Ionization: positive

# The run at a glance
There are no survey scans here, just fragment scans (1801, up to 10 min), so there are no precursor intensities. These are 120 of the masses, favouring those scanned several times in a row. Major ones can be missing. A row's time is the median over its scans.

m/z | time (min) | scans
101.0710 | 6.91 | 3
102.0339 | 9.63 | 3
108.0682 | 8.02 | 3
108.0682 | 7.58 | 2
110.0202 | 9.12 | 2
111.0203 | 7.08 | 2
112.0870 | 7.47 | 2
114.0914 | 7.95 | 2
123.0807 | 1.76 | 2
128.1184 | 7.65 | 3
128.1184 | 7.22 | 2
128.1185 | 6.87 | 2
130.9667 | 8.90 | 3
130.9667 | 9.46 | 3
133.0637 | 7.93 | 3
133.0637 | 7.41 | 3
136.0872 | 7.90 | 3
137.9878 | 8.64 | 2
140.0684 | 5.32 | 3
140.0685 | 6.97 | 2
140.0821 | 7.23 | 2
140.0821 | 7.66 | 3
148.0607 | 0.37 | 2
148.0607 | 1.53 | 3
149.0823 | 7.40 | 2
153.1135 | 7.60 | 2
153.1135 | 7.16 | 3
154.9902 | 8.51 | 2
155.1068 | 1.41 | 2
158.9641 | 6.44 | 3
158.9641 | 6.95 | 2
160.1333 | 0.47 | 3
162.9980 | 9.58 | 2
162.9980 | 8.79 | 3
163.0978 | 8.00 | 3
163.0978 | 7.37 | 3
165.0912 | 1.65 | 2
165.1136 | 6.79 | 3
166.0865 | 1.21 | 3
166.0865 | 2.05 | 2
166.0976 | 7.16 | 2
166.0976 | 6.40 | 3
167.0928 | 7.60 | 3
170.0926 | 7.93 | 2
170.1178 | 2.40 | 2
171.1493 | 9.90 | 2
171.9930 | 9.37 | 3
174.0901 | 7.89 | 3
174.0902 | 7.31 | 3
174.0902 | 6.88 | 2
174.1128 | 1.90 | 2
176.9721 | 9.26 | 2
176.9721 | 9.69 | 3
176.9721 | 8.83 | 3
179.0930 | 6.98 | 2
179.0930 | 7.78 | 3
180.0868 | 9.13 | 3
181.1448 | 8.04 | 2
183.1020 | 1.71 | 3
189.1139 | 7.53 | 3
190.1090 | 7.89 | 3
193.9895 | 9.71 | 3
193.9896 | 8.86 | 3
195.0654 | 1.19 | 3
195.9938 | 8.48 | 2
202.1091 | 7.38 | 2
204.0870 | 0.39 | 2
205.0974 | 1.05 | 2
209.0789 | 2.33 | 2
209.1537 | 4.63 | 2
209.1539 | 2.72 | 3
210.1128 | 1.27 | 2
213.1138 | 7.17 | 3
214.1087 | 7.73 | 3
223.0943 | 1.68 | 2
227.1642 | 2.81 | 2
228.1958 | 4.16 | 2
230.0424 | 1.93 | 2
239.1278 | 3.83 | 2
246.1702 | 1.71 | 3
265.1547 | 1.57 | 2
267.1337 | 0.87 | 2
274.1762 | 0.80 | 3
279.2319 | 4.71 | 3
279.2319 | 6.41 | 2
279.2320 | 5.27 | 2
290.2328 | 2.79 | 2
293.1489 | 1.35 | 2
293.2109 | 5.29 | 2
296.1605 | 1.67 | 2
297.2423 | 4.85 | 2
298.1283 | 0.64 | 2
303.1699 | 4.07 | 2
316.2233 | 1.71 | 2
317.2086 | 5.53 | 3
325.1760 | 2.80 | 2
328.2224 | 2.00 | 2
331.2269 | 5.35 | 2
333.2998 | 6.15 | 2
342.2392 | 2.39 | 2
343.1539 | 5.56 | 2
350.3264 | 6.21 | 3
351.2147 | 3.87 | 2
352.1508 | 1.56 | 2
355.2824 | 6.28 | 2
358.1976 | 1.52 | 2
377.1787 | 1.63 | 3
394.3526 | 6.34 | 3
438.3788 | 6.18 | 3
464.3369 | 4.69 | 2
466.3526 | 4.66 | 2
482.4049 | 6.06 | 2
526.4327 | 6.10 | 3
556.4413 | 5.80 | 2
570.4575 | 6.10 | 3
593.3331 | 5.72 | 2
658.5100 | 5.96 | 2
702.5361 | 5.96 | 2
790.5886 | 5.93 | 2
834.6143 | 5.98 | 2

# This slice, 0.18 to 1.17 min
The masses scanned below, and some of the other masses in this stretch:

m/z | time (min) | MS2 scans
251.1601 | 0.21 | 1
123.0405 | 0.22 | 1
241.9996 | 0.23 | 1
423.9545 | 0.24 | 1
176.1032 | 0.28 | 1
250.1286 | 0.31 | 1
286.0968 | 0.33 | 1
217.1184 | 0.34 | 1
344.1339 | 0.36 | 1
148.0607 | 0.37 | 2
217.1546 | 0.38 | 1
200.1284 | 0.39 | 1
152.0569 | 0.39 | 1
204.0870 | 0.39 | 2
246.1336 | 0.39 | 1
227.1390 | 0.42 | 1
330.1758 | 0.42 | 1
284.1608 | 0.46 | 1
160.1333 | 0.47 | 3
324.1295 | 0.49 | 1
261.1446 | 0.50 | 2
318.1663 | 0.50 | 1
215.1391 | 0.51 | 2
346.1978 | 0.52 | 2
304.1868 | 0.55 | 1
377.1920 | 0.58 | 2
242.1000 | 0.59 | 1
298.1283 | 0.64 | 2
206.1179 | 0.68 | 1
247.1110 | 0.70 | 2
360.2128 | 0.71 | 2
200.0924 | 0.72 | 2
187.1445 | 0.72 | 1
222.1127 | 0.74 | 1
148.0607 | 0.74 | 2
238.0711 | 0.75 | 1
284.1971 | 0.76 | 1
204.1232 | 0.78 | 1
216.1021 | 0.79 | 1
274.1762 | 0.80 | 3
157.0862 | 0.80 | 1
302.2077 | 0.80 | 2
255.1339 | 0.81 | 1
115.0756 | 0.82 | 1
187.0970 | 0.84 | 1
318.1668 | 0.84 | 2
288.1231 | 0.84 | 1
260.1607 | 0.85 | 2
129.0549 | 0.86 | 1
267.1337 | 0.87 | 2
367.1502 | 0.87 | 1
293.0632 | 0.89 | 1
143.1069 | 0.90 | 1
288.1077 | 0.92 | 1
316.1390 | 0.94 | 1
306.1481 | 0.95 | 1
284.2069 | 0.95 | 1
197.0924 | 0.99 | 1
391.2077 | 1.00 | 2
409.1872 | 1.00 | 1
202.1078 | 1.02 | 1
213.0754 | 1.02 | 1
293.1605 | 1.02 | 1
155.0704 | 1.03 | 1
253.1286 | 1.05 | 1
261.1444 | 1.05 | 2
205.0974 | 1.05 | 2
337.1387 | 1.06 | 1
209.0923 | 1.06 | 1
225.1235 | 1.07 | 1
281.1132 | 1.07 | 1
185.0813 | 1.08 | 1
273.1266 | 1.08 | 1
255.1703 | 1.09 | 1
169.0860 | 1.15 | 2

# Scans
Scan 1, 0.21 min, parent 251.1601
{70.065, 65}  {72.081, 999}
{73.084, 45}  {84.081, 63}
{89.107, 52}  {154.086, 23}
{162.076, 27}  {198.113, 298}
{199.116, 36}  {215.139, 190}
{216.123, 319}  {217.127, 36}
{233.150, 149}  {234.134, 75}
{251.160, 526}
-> Likely formula C10H22N2O5 ([M+H]+, ion C10H23N2O5+). Confidence 1.00. Likely class: Organooxygen compounds.
Candidates for C10H22N2O5 [M+H]+, with the chance of each: NCCCCNCC(=O)C(O)C(O)C(O)CO (in silico): 5% | NCCCCNC1C(O)OC(CO)C(O)C1O (in silico): 4% | NCCCCNCC1(O)OC(CO)C(O)C1O (in silico): 4% | NCCCCNC(C=O)C(O)C(O)C(O)CO (in silico): 3% | not listed: 84%
Peak formulas, by exact mass: 251.160 C10H23N2O5+ precursor | 234.134 C10H20NO5+ loss of NH3 | 233.150 C10H21N2O4+ loss of H2O | 216.123 C10H18NO4+ loss of H2O + NH3 | 215.139 C10H19N2O3+ loss of 2 H2O | 198.113 C10H16NO3+ loss of 2 H2O + NH3 | 89.107 C4H13N2+ loss of C6H10O5 | 84.081 C5H10N+ loss of C5H13NO5 | 72.081 C4H10N+ loss of C6H13NO5 | 70.065 C4H8N+ loss of C6H15NO5

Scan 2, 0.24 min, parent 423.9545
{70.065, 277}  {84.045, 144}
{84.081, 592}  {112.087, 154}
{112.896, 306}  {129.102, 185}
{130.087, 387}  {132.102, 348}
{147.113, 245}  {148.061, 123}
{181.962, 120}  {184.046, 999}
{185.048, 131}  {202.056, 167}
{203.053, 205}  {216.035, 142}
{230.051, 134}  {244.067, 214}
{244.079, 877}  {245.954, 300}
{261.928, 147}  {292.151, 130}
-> Reads as inorganic or metal-containing ion. This scan alone may not settle the call. Confidence 0.78.

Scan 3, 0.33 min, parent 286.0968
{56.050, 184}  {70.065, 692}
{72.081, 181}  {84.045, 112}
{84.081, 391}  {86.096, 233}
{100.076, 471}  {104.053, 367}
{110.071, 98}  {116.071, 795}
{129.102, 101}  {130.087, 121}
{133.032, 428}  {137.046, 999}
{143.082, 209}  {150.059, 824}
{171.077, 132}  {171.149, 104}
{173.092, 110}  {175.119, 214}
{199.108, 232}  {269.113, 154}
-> Candidate ion formulas, none certain: C10H16N5O3S+ 0.63. Top candidate: [M+H]+ of C10H15N5O3S. Assuming C10H16N5O3S+: assigned ions: 199.108 C9H15N2O3+, 173.092 C7H13N2O3+, 171.077 C7H11N2O3+, 150.059 C5H12NO2S+, 143.082 C6H11N2O2+, 137.046 C5H5N4O+, 133.032 C5H9O2S+, 130.087 C6H12NO2+, 129.102 C6H13N2O+, 116.071 C5H10NO2+, 110.071 C5H8N3+, 104.053 C4H10NS+, 100.076 C5H10NO+, 86.096 C5H12N+, 84.081 C5H10N+, 84.045 C4H6NO+, 72.081 C4H10N+, 70.065 C4H8N+, 56.050 C3H6N+.

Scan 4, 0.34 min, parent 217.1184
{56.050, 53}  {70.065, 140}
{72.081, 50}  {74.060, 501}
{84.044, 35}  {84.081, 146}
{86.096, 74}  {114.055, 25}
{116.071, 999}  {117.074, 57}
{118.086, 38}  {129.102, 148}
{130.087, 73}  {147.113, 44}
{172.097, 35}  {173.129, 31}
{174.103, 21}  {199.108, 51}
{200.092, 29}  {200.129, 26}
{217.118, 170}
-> Likely formula C9H16N2O4 ([M+H]+, ion C9H17N2O4+). Confidence 0.98. Likely class: Carboxylic acids and derivatives.
Candidates for C9H16N2O4 [M+H]+, with the chance of each: H-thr-pro-oh, CC(O)C(N)C(=O)N1CCCC1C(=O)O: 46% | not listed: 54%
Peak formulas, by exact mass: 217.118 C9H17N2O4+ precursor | 199.108 C9H15N2O3+ loss of H2O | 147.113 C6H15N2O2+ loss of C3H2O2 | 130.087 C6H12NO2+ loss of C3H5NO2 | 129.102 C6H13N2O+ loss of C3H4O3 | 116.071 C5H10NO2+ loss of C4H7NO2 | 86.096 C5H12N+ loss of C4H5NO4 | 84.081 C5H10N+ loss of C4H7NO4 | 74.060 C3H8NO+ loss of C6H9NO3 | 72.081 C4H10N+ loss of C5H7NO4 | 70.065 C4H8N+ loss of C5H9NO4 | 56.050 C3H6N+ loss of C6H11NO4

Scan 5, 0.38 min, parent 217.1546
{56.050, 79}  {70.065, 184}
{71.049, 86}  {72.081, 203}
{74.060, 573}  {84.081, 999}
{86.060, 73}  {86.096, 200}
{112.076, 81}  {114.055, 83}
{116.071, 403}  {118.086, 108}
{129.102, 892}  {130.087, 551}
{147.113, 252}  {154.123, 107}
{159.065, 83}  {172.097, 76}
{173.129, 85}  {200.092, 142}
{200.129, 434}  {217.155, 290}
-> Likely formula C10H20N2O3 ([M+H]+, ion C10H21N2O3+). Confidence 0.94. Likely class: Carboxylic acids and derivatives.
Peak formulas, by exact mass: 217.155 C10H21N2O3+ precursor | 200.129 C10H18NO3+ loss of NH3 | 173.129 C8H17N2O2+ loss of C2H4O | 172.097 C8H14NO3+ loss of C2H7N | 154.123 C9H16NO+ loss of CH5NO2 | 147.113 C6H15N2O2+ loss of C4H6O | 130.087 C6H12NO2+ loss of C4H9NO | 129.102 C6H13N2O+ loss of C4H8O2 | 118.086 C5H12NO2+ loss of C5H9NO | 116.071 C5H10NO2+ loss of C5H11NO | 114.055 C5H8NO2+ loss of C5H13NO | 112.076 C6H10NO+ loss of C4H11NO2 | 86.096 C5H12N+ loss of C5H9NO3 | 86.060 C4H8NO+ loss of C6H13NO2 | 84.081 C5H10N+ loss of C5H11NO3 | 74.060 C3H8NO+ loss of C7H13NO2 | 72.081 C4H10N+ loss of C6H11NO3 | 71.049 C4H7O+ loss of C6H14N2O2 | 70.065 C4H8N+ loss of C6H13NO3 | 56.050 C3H6N+ loss of C7H15NO3

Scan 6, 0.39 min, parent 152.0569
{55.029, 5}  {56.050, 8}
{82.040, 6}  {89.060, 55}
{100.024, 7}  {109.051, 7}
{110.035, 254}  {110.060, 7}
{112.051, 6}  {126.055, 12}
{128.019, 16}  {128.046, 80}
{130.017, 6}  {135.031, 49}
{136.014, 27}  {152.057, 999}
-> Composition C5H6N5O+; not identified further. Confidence 1.00.
Peak formulas, by exact mass: 152.057 C5H6N5O+ precursor | 135.031 C5H3N4O+ loss of NH3 | 110.035 C4H4N3O+ loss of CH2N2

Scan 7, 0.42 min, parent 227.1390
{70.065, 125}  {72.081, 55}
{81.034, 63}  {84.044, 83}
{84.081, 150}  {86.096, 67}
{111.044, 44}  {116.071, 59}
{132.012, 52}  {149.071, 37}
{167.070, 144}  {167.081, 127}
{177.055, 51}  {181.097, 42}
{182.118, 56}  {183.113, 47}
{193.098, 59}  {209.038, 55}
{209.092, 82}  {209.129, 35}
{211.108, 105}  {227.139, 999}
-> Likely formula C11H18N2O3 ([M+H]+, ion C11H19N2O3+). Confidence 0.82.
Peak formulas, by exact mass: 227.139 C11H19N2O3+ precursor | 211.108 C10H15N2O3+ loss of CH4 | 209.129 C11H17N2O2+ loss of H2O | 193.098 C10H13N2O2+ | 183.113 C9H15N2O2+ loss of C2H4O | 182.118 C10H16NO2+ loss of CH3NO | 181.097 C9H13N2O2+ loss of C2H6O | 167.081 C8H11N2O2+ loss of C3H8O | 167.070 C9H11O3+ loss of C2H8N2 | 149.071 C8H9N2O+ | 116.071 C5H10NO2+ loss of C6H9NO | 111.044 C6H7O2+ loss of C5H12N2O | 86.096 C5H12N+ loss of C6H7NO3 | 84.081 C5H10N+ loss of C6H9NO3 | 84.044 C4H6NO+ loss of C7H13NO2 | 81.034 C5H5O+ loss of C6H14N2O2 | 72.081 C4H10N+ loss of C7H9NO3 | 70.065 C4H8N+ loss of C7H11NO3

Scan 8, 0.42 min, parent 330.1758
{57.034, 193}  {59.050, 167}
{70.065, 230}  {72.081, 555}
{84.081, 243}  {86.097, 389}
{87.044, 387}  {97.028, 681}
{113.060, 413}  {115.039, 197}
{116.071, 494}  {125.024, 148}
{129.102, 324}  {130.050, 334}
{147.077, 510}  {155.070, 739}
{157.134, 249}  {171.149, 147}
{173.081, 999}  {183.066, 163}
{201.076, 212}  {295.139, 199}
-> Composition C12H28NO9+; not identified further. Confidence 0.94.
Peak formulas, by exact mass: 295.139 C12H23O8+ loss of H2O + NH3 | 201.076 C9H13O5+ | 183.066 C9H11O4+ | 173.081 C8H13O4+ | 155.070 C8H11O3+ | 125.024 C6H5O3+ | 115.039 C5H7O3+ | 113.060 C6H9O2+ | 97.028 C5H5O2+ | 87.044 C4H7O2+ | 59.050 C3H7O+ | 57.034 C3H5O+

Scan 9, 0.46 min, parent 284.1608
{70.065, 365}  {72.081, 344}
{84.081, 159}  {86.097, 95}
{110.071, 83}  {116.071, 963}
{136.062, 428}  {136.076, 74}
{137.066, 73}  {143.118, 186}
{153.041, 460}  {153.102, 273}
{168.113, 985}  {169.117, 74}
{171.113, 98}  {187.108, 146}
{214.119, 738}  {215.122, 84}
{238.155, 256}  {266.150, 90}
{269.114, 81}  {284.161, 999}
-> Likely formula C13H21N3O4 ([M+H]+, ion C13H22N3O4+). Confidence 0.79.
Peak formulas, by exact mass: 284.161 C13H22N3O4+ precursor | 266.150 C13H20N3O3+ loss of H2O | 238.155 C12H20N3O2+ loss of CH2O2 | 214.119 C9H16N3O3+ loss of C4H6O | 187.108 C8H15N2O3+ loss of C5H7NO | 171.113 C8H15N2O2+ loss of C5H7NO2 | 168.113 C8H14N3O+ loss of C5H8O3 | 153.102 C8H13N2O+ loss of C5H9NO3 | 143.118 C7H15N2O+ loss of C6H7NO3 | 136.076 C8H10NO+ loss of C5H12N2O3 | 116.071 C5H10NO2+ loss of C8H12N2O2 | 110.071 C5H8N3+ loss of C8H14O4 | 86.097 C5H12N+ loss of C8H10N2O4 | 84.081 C5H10N+ | 72.081 C4H10N+ | 70.065 C4H8N+

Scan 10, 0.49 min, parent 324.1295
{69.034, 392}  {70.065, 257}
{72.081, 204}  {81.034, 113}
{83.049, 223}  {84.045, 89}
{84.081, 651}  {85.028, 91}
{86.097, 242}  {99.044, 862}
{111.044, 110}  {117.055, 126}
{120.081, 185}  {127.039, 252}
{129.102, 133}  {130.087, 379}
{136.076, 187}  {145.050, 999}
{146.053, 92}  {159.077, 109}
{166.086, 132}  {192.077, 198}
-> Composition C12H22NO9+; not identified further. Confidence 0.93.
Peak formulas, by exact mass: 166.086 C9H12NO2+ | 145.050 C6H9O4+ loss of C6H13NO5 | 127.039 C6H7O3+ loss of C6H15NO6 | 117.055 C5H9O3+ | 111.044 C6H7O2+ | 99.044 C5H7O2+ | 85.028 C4H5O2+ | 83.049 C5H7O+ | 81.034 C5H5O+ | 69.034 C4H5O+

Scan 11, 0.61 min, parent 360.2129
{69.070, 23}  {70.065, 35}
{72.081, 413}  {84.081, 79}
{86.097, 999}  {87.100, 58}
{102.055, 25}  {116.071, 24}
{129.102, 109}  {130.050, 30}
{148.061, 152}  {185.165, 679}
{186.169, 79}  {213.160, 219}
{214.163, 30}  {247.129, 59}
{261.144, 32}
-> Likely formula C16H29N3O6 ([M+H]+, ion C16H30N3O6+). Confidence 0.97. Likely class: Polypeptides.
Candidates for C16H29N3O6 [M+H]+, with the chance of each: Ile-Val-Glu, CCC(C)C(N)C(=O)NC(C(=O)NC(CCC(=O)O)C(=O)O)C(C)C: 48% | Leu-Val-Glu, CC(C)CC(N)C(=O)NC(C(=O)NC(CCC(=O)O)C(=O)O)C(C)C: 6% | Val-Ile-Glu, CCC(C)C(NC(=O)C(N)C(C)C)C(=O)NC(CCC(=O)O)C(=O)O: 4% | not listed: 42%
Peak formulas, by exact mass: 247.129 C10H19N2O5+ loss of C6H11NO | 213.160 C11H21N2O2+ loss of C5H9NO4 | 185.165 C10H21N2O+ loss of C6H9NO5 | 148.061 C5H10NO4+ | 129.102 C6H13N2O+ | 86.097 C5H12N+ | 84.081 C5H10N+ | 72.081 C4H10N+

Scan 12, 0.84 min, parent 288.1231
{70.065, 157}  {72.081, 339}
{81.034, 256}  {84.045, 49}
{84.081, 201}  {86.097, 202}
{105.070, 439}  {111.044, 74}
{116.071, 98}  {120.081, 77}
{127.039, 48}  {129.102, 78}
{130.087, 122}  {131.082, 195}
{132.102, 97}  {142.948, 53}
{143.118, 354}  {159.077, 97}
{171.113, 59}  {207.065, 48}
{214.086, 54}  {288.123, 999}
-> Tentative composition C16H18NO4+. This scan alone may not settle the call. Confidence 0.71.
Peak formulas, by exact mass: 288.123 C16H18NO4+ precursor | 214.086 C13H12NO2+ loss of C3H6O2 | 207.065 C11H11O4+ loss of C5H7N | 130.087 C6H12NO2+ loss of C10H6O2 | 127.039 C6H7O3+ loss of C10H11NO | 120.081 C8H10N+ loss of C8H8O4 | 116.071 C5H10NO2+ loss of C11H8O2 | 111.044 C6H7O2+ loss of C10H11NO2 | 105.070 C8H9+ loss of C8H9NO4 | 86.097 C5H12N+ | 84.081 C5H10N+ | 84.045 C4H6NO+ | 81.034 C5H5O+ | 72.081 C4H10N+ | 70.065 C4H8N+

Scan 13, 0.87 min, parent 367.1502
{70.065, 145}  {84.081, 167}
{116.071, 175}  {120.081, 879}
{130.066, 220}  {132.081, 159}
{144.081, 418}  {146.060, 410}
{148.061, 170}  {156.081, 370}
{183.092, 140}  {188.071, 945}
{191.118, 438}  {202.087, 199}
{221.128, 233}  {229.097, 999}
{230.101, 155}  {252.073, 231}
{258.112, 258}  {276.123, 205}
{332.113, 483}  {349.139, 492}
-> Likely formula C17H22N2O7 ([M+H]+, ion C17H23N2O7+). Confidence 0.98.
Candidates for C17H22N2O7 [M+H]+, with the chance of each: 1-beta-D-Glucopyranosyl-L-tryptophan, NC(Cc1cn(C2OC(CO)C(O)C(O)C2O)c2ccccc12)C(=O)O: 9% | Tryptophan 2-C-mannoside, NC(Cc1c(C2OC(CO)C(O)C(O)C2O)[nH]c2ccccc12)C(=O)O: 6% | not listed: 85%
Peak formulas, by exact mass: 349.139 C17H21N2O6+ loss of H2O | 332.113 C17H18NO6+ loss of H2O + NH3 | 276.123 C15H18NO4+ loss of C2H5NO3 | 258.112 C15H16NO3+ loss of C2H7NO4 | 229.097 C13H13N2O2+ loss of C4H10O5 | 221.128 C12H17N2O2+ loss of C5H6O5 | 202.087 C12H12NO2+ loss of C5H11NO5 | 191.118 C11H15N2O+ loss of C6H8O6 | 188.071 C11H10NO2+ loss of C6H13NO5 | 183.092 C12H11N2+ loss of C5H12O7 | 156.081 C11H10N+ | 148.061 C5H10NO4+ | 146.060 C9H8NO+ | 144.081 C10H10N+ | 132.081 C9H10N+ | 130.066 C9H8N+ | 120.081 C8H10N+ | 116.071 C5H10NO2+ | 84.081 C5H10N+ | 70.065 C4H8N+

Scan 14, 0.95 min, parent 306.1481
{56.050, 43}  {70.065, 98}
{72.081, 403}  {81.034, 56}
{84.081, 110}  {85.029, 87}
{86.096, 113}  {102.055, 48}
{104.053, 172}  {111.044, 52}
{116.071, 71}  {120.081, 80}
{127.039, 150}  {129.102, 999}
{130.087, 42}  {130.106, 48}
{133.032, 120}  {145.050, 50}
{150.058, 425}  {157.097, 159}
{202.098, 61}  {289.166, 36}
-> Likely formula C12H23N3O4S ([M+H]+, ion C12H24N3O4S+). Confidence 0.96. Likely class: Carboxylic acids and derivatives.
Candidates for C12H23N3O4S [M+H]+, with the chance of each: Val-Gly-Met, CSCCC(NC(=O)CNC(=O)C(N)C(C)C)C(=O)O: 23% | Gly-Val-Met, CSCCC(NC(=O)C(NC(=O)CN)C(C)C)C(=O)O: 10% | not listed: 67%
Peak formulas, by exact mass: 202.098 C11H12N3O+ | 157.097 C7H13N2O2+ loss of C5H11NO2S | 150.058 C5H12NO2S+ loss of C7H12N2O2 | 145.050 C6H9O4+ loss of C6H15N3S | 133.032 C5H9O2S+ loss of C7H15N3O2 | 130.087 C6H12NO2+ loss of C6H12N2O2S | 129.102 C6H13N2O+ loss of C6H11NO3S | 127.039 C6H7O3+ loss of C6H17N3OS | 120.081 C8H10N+ | 116.071 C5H10NO2+ loss of C7H14N2O2S | 111.044 C6H7O2+ loss of C6H17N3O2S | 104.053 C4H10NS+ | 102.055 C4H8NO2+ | 86.096 C5H12N+ | 85.029 C4H5O2+ | 84.081 C5H10N+ | 81.034 C5H5O+ | 72.081 C4H10N+ | 70.065 C4H8N+ | 56.050 C3H6N+

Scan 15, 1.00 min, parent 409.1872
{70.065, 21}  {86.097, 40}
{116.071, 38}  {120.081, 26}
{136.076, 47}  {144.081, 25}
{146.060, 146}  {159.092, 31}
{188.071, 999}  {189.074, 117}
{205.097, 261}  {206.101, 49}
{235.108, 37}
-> Composition C22H25N4O4+; not identified further. Confidence 0.99. Likely class: Indoles and derivatives.
Peak formulas, by exact mass: 205.097 C11H13N2O2+ | 188.071 C11H10NO2+ | 146.060 C9H8NO+ | 136.076 C8H10NO+

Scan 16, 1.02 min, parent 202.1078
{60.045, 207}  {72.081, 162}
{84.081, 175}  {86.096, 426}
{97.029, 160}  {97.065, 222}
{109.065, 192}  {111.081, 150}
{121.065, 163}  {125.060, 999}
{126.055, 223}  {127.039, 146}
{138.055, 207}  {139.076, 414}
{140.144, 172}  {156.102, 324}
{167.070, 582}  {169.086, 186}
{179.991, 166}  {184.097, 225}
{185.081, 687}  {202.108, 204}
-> Composition C9H16NO4+; not identified further. Confidence 0.98.
Peak formulas, by exact mass: 202.108 C9H16NO4+ precursor | 185.081 C9H13O4+ loss of NH3 | 184.097 C9H14NO3+ loss of H2O | 167.070 C9H11O3+ loss of H2O + NH3 | 156.102 C8H14NO2+ loss of CH2O2 | 139.076 C8H11O2+ loss of CH5NO2 | 127.039 C6H7O3+ loss of C3H9NO | 125.060 C7H9O2+ loss of C2H7NO2 | 121.065 C8H9O+ | 111.081 C7H11O+ loss of C2H5NO3 | 109.065 C7H9O+ loss of C2H7NO3 | 97.065 C6H9O+ loss of C3H7NO3 | 97.029 C5H5O2+ loss of C4H11NO2

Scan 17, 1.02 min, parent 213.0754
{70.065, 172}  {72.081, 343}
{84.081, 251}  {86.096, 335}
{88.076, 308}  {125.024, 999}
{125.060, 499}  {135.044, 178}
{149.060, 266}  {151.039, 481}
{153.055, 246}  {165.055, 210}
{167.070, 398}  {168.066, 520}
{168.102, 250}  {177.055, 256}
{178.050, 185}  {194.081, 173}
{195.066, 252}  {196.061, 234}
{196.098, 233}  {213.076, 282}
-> Mass differences fit H2O to 195.066, 2 H2O to 177.055, CH2O2 to 167.070, CH2O2 + H2O to 149.060. By mass alone: 168.066 C8H10NO3+, 153.055 C8H9O3+, 125.060 C7H9O2+, 125.024 C6H5O3+, 70.065 C4H8N+. Commonly read as 70.065 (proline immonium), though other structures fit.

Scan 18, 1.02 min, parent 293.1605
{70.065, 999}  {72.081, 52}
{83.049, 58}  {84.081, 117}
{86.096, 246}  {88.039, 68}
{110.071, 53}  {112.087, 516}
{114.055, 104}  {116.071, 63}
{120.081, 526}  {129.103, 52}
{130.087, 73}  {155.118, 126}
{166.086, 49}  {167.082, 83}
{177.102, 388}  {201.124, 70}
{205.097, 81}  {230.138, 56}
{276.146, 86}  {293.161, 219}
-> By mass alone: 167.082 C8H11N2O2+, 155.118 C8H15N2O+, 130.087 C6H12NO2+, 129.103 C6H13N2O+, 120.081 C8H10N+, 116.071 C5H10NO2+, 114.055 C5H8NO2+, 112.087 C5H10N3+, 110.071 C5H8N3+, 88.039 C3H6NO2+, 86.096 C5H12N+, 84.081 C5H10N+, 83.049 C5H7O+, 72.081 C4H10N+, 70.065 C4H8N+. Commonly read as 120.081 (phenylalanine immonium), 86.096 (leucine or isoleucine immonium), 70.065 (proline immonium), though other structures fit. Candidate ion formulas, none certain: C14H21N4O3+ 0.35.

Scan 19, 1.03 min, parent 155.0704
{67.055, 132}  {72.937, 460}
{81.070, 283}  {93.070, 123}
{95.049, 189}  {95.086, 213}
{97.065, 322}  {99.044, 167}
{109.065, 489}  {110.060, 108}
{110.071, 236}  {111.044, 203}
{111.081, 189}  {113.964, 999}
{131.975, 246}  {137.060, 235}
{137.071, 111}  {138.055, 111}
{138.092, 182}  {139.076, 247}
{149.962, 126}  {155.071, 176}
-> Likely formula C8H10O3 ([M+H]+, ion C8H11O3+).

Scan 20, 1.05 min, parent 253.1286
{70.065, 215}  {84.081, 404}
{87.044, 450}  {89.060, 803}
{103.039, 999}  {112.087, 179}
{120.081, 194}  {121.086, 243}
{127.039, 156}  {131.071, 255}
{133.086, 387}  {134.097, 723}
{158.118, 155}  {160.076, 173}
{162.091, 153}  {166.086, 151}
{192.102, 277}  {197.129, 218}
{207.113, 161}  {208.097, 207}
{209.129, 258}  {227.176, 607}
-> Mass differences fit C5H8O4 to 121.086. By mass alone: 158.118 C8H16NO2+, 133.086 C6H13O3+, 131.071 C6H11O3+, 121.086 C5H13O3+, 120.081 C8H10N+, 112.087 C5H10N3+, 103.039 C4H7O3+, 89.060 C4H9O2+, 87.044 C4H7O2+, 84.081 C5H10N+, 70.065 C4H8N+. Commonly read as 133.086 (polyethylene glycol unit), 120.081 (phenylalanine immonium), 89.060 (polyethylene glycol unit), though other structures fit.

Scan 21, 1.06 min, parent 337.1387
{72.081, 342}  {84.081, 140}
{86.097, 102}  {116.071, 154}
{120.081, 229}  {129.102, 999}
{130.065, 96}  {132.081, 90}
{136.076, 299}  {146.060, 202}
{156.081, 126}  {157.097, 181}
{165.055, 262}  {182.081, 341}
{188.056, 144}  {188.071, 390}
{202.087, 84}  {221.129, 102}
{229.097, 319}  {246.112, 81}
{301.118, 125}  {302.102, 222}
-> Mass differences fit H2O + NH3 to 302.102, 2 H2O to 301.118. Candidate ion formulas, none certain: C16H21N2O6+ 0.59. Top candidate: [M+H]+ of C16H20N2O6. Assuming C16H21N2O6+: fragment formulas: 302.102 C16H16NO5+, 301.118 C16H17N2O4+, 246.112 C14H16NO3+, 229.097 C13H13N2O2+, 221.129 C12H17N2O2+, 202.087 C12H12NO2+, 188.071 C11H10NO2+, 188.056 C7H10NO5+, 182.081 C9H12NO3+, 165.055 C9H9O3+, 157.097 C7H13N2O2+, 156.081 C11H10N+, 146.060 C9H8NO+, 136.076 C8H10NO+, 132.081 C9H10N+, 130.065 C9H8N+, 129.102 C6H13N2O+, 120.081 C8H10N+, 116.071 C5H10NO2+, 86.097 C5H12N+, 84.081 C5H10N+, 72.081 C4H10N+.

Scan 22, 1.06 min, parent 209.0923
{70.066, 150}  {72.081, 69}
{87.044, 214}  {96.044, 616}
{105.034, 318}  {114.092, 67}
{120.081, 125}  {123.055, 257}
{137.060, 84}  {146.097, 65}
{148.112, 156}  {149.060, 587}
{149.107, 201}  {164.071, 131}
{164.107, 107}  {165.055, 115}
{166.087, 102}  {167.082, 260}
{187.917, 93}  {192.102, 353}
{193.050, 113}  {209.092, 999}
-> [M+H]+ of C10H12N2O3; best candidate, uncertain: Allobarbital, C=CCC1(CC=C)C(=O)NC(=O)NC1=O. Confidence 0.56.
Candidates for C10H12N2O3 [M+H]+, with the chance of each: Allobarbital, C=CCC1(CC=C)C(=O)NC(=O)NC1=O: 56% | 5-prop-1-en-2-yl-5-prop-2-enyl-1,3-diazinane-2,4,6-trione, C=CCC1(C(=C)C)C(=O)NC(=O)NC1=O: 3% | not listed: 41%
Peak formulas, by exact mass: 209.092 C10H13N2O3+ precursor | 167.082 C8H11N2O2+ loss of C2H2O | 166.087 C9H12NO2+ loss of HNCO | 165.055 C9H9O3+ loss of CH4N2 | 164.071 C9H10NO2+ loss of CH3NO | 149.060 C9H9O2+ loss of CH4N2O | 137.060 C8H9O2+ loss of C2H4N2O | 123.055 C6H7N2O+ loss of C4H6O2 | 120.081 C8H10N+ loss of C2H3NO3 | 105.034 C7H5O+ loss of C3H8N2O2 | 96.044 C5H6NO+ loss of C5H7NO2 | 87.044 C4H7O2+ loss of C6H6N2O | 72.081 C4H10N+ loss of C6H3NO3 | 70.066 C4H8N+ loss of C6H5NO3

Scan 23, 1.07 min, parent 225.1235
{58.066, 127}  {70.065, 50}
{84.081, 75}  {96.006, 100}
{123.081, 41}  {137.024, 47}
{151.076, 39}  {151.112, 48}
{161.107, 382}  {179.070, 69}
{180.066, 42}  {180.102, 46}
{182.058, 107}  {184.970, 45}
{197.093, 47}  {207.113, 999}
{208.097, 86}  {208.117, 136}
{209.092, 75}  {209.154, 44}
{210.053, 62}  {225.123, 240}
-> Likely formula C11H16N2O3 ([M+H]+, ion C11H17N2O3+). Confidence 0.82.
Candidates for C11H16N2O3 [M+H]+, with the chance of each: N-(4-aminobutyl)-2,5-dihydroxybenzamide, NCCCCNC(=O)c1cc(O)ccc1O: 9% | N-(4-aminobutyl)-3,5-dihydroxybenzamide, NCCCCNC(=O)c1cc(O)cc(O)c1: 5% | Aminochelin, NCCCCNC(=O)c1cccc(O)c1O: 3% | not listed: 83%
Peak formulas, by exact mass: 225.123 C11H17N2O3+ precursor | 209.092 C10H13N2O3+ loss of CH4 | 208.097 C11H14NO3+ loss of NH3 | 207.113 C11H15N2O2+ loss of H2O | 197.093 C9H13N2O3+ loss of C2H4 | 180.102 C10H14NO2+ loss of CH3NO | 180.066 C9H10NO3+ loss of C2H7N | 179.070 C10H11O3+ loss of CH6N2 | 161.107 C10H13N2+ loss of CH2O2 + H2O | 151.112 C10H15O+ loss of CH2N2O2 | 137.024 C7H5O3+ loss of C4H12N2 | 123.081 C8H11O+ loss of C3H6N2O2 | 84.081 C5H10N+ loss of C6H7NO3 | 70.065 C4H8N+ loss of C7H9NO3 | 58.066 C3H8N+ loss of C8H9NO3

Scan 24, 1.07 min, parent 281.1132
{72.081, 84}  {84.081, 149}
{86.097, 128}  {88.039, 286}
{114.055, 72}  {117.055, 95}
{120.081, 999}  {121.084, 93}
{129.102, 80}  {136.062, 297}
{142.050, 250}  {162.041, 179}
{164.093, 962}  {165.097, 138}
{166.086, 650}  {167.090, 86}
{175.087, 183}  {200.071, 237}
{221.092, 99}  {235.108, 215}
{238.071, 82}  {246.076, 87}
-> [M+H]+ of C13H16N2O5; probably Asp-Phe, NC(CC(=O)O)C(=O)NC(Cc1ccccc1)C(=O)O or a near isomer. Confidence 0.74. Likely class: Carboxylic acids and derivatives.
Peak formulas, by exact mass: 246.076 C13H12NO4+ loss of H2O + NH3 | 238.071 C11H12NO5+ loss of C2H5N | 235.108 C12H15N2O3+ loss of CH2O2 | 221.092 C11H13N2O3+ loss of C2H4O2 | 200.071 C12H10NO2+ | 175.087 C10H11N2O+ loss of C3H6O4 | 166.086 C9H12NO2+ loss of C4H5NO3 | 142.050 C6H8NO3+ loss of C7H9NO2 | 129.102 C6H13N2O+ loss of C7H4O4 | 120.081 C8H10N+ loss of C5H7NO5 | 117.055 C5H9O3+ loss of C8H8N2O2 | 114.055 C5H8NO2+ loss of C8H9NO3 | 88.039 C3H6NO2+ loss of C10H11NO3 | 86.097 C5H12N+ loss of C8H5NO5 | 84.081 C5H10N+ loss of C8H7NO5 | 72.081 C4H10N+

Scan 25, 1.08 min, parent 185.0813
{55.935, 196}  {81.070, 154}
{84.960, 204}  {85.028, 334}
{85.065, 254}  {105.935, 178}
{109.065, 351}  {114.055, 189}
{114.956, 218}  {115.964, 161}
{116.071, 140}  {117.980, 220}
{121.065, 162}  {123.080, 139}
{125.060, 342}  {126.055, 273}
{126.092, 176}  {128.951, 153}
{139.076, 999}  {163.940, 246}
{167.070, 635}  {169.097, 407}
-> Mass differences fit H2O to 167.070, CH2O2 to 139.076, C2H4O2 to 125.060, CH2O2 + H2O to 121.065. By mass alone: 139.076 C8H11O2+, 126.055 C6H8NO2+, 125.060 C7H9O2+, 123.080 C8H11O+, 121.065 C8H9O+, 116.071 C5H10NO2+, 114.055 C5H8NO2+, 109.065 C7H9O+, 85.065 C5H9O+, 85.028 C4H5O2+, 81.070 C6H9+.

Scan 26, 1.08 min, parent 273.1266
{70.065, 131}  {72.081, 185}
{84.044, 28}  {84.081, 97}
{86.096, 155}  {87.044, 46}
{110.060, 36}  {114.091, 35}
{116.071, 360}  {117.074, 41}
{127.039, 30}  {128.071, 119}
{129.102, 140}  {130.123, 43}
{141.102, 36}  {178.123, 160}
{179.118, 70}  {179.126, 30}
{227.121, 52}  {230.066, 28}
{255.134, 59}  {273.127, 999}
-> Tentative composition C12H21N2O3S+. Confidence 0.78. Likely class: Carboxylic acids and derivatives.
Peak formulas, by exact mass: 273.127 C12H21N2O3S+ precursor | 227.121 C11H19N2OS+ loss of CH2O2 | 179.118 C10H15N2O+ loss of C2H6O2S | 178.123 C11H16NO+ loss of CH5NO2S | 141.102 C7H13N2O+ loss of C5H8O2S | 130.123 C7H16NO+ loss of C5H5NO2S | 129.102 C6H13N2O+ loss of C6H8O2S | 128.071 C6H10NO2+ loss of C6H11NOS | 127.039 C6H7O3+ loss of C6H14N2S | 116.071 C5H10NO2+ loss of C7H11NOS | 114.091 C6H12NO+ loss of C6H9NO2S | 110.060 C6H8NO+ loss of C6H13NO2S | 87.044 C4H7O2+ loss of C8H14N2OS | 86.096 C5H12N+ loss of C7H9NO3S | 84.081 C5H10N+ loss of C7H11NO3S | 84.044 C4H6NO+ loss of C8H15NO2S | 72.081 C4H10N+ | 70.065 C4H8N+

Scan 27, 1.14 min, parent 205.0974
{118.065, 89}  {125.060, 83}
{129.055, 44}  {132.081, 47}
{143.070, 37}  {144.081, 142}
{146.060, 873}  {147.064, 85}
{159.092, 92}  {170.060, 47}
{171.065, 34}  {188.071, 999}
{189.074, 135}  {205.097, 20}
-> Putatively Tryptophan (C11H12N2O2, [M+H]+): NC(Cc1c[nH]c2ccccc12)C(=O)O Ambiguous: O=C(O)CNCc1c[nH]c2ccccc12 fits too. (Organoheterocyclic compounds > Indoles and derivatives).
Peak formulas, by exact mass: 205.097 C11H13N2O2+ precursor | 188.071 C11H10NO2+ loss of NH3 | 170.060 C11H8NO+ loss of H2O + NH3 | 159.092 C10H11N2+ loss of CH2O2 | 146.060 C9H8NO+ loss of C2H5NO | 144.081 C10H10N+ loss of CH3NO2 | 132.081 C9H10N+ loss of C2H3NO2 | 118.065 C8H8N+ loss of C3H5NO2

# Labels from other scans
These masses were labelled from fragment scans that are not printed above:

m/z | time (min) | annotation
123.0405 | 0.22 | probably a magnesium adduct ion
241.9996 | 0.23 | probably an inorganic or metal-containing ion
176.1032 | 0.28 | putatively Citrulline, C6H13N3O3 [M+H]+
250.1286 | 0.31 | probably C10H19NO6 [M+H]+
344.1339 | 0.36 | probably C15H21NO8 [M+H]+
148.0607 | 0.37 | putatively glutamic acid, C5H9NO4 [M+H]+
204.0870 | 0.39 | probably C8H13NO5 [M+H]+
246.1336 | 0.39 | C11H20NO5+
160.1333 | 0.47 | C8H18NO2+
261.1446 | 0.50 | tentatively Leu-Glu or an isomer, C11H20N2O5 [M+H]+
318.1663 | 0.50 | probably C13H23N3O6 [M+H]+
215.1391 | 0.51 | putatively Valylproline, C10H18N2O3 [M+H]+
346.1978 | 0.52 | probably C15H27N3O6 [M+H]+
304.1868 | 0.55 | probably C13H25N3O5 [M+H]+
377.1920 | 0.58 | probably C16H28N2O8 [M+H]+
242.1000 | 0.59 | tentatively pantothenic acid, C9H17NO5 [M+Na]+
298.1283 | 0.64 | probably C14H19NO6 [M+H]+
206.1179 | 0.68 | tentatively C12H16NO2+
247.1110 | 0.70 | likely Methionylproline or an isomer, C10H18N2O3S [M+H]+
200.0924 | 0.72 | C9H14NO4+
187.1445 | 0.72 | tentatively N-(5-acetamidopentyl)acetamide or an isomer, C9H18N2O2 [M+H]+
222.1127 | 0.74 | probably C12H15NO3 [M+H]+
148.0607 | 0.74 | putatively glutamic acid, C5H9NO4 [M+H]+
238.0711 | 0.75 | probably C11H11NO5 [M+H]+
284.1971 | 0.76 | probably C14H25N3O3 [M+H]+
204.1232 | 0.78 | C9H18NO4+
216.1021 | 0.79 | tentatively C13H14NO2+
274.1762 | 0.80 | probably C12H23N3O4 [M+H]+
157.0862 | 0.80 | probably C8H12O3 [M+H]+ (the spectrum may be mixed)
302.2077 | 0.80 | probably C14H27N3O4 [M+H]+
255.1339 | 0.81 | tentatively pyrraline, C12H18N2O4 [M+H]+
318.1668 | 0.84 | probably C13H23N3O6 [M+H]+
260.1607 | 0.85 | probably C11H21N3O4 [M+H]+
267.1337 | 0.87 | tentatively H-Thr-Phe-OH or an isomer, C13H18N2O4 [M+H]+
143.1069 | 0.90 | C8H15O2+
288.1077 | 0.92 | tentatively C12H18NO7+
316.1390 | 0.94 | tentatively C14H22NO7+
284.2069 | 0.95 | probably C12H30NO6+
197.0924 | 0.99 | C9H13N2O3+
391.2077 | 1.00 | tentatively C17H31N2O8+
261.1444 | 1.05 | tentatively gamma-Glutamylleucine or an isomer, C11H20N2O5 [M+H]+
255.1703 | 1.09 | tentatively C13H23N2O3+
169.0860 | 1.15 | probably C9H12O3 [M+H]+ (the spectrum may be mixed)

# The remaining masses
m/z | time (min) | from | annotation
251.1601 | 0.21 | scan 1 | probably C10H22N2O5 [M+H]+
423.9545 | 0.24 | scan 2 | probably an inorganic or metal-containing ion
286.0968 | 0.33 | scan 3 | unlabelled
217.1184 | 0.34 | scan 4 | probably C9H16N2O4 [M+H]+
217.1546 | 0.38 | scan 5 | probably C10H20N2O3 [M+H]+
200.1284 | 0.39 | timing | probably [M+H-NH3]+ of the molecule that gives 217.1546 (C10H20N2O3)
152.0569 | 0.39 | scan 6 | C5H6N5O+
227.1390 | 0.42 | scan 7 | probably C11H18N2O3 [M+H]+
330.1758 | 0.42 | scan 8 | C12H28NO9+
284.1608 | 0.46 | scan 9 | probably C13H21N3O4 [M+H]+
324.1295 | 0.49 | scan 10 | C12H22NO9+
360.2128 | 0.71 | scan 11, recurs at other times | probably C16H29N3O6 [M+H]+ (perhaps background, or a peak's tail)
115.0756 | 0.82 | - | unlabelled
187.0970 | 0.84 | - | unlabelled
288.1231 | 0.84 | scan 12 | tentatively C16H18NO4+
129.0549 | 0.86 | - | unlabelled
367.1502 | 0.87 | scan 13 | probably C17H22N2O7 [M+H]+
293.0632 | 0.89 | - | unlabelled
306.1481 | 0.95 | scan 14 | probably C12H23N3O4S [M+H]+
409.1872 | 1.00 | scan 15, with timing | probably [2M+H]+ of the molecule that gives 205.0974 (putatively Tryptophan or an isomer)
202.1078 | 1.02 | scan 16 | C9H16NO4+
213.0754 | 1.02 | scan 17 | unlabelled
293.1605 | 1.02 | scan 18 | unlabelled
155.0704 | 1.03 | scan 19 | probably C8H10O3 [M+H]+
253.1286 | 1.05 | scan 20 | unlabelled
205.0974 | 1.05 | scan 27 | putatively Tryptophan or an isomer, C11H12N2O2 [M+H]+
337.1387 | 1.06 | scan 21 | unlabelled
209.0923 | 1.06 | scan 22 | tentatively Allobarbital, C10H12N2O3 [M+H]+
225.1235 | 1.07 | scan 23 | probably C11H16N2O3 [M+H]+
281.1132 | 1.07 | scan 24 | likely Asp-Phe or an isomer, C13H16N2O5 [M+H]+
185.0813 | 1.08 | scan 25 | unlabelled
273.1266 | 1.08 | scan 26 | tentatively C12H21N2O3S+

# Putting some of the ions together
- At 0.38 min, 2 masses probably come from one molecule, C10H20N2O3: 217.1546 [M+H]+ and 200.1284 [M+H-NH3]+.
- At 1.05 min, 2 masses probably come from one molecule, putatively Tryptophan or an isomer (C11H12N2O2): 205.0974 [M+H]+ and 409.1872 [2M+H]+.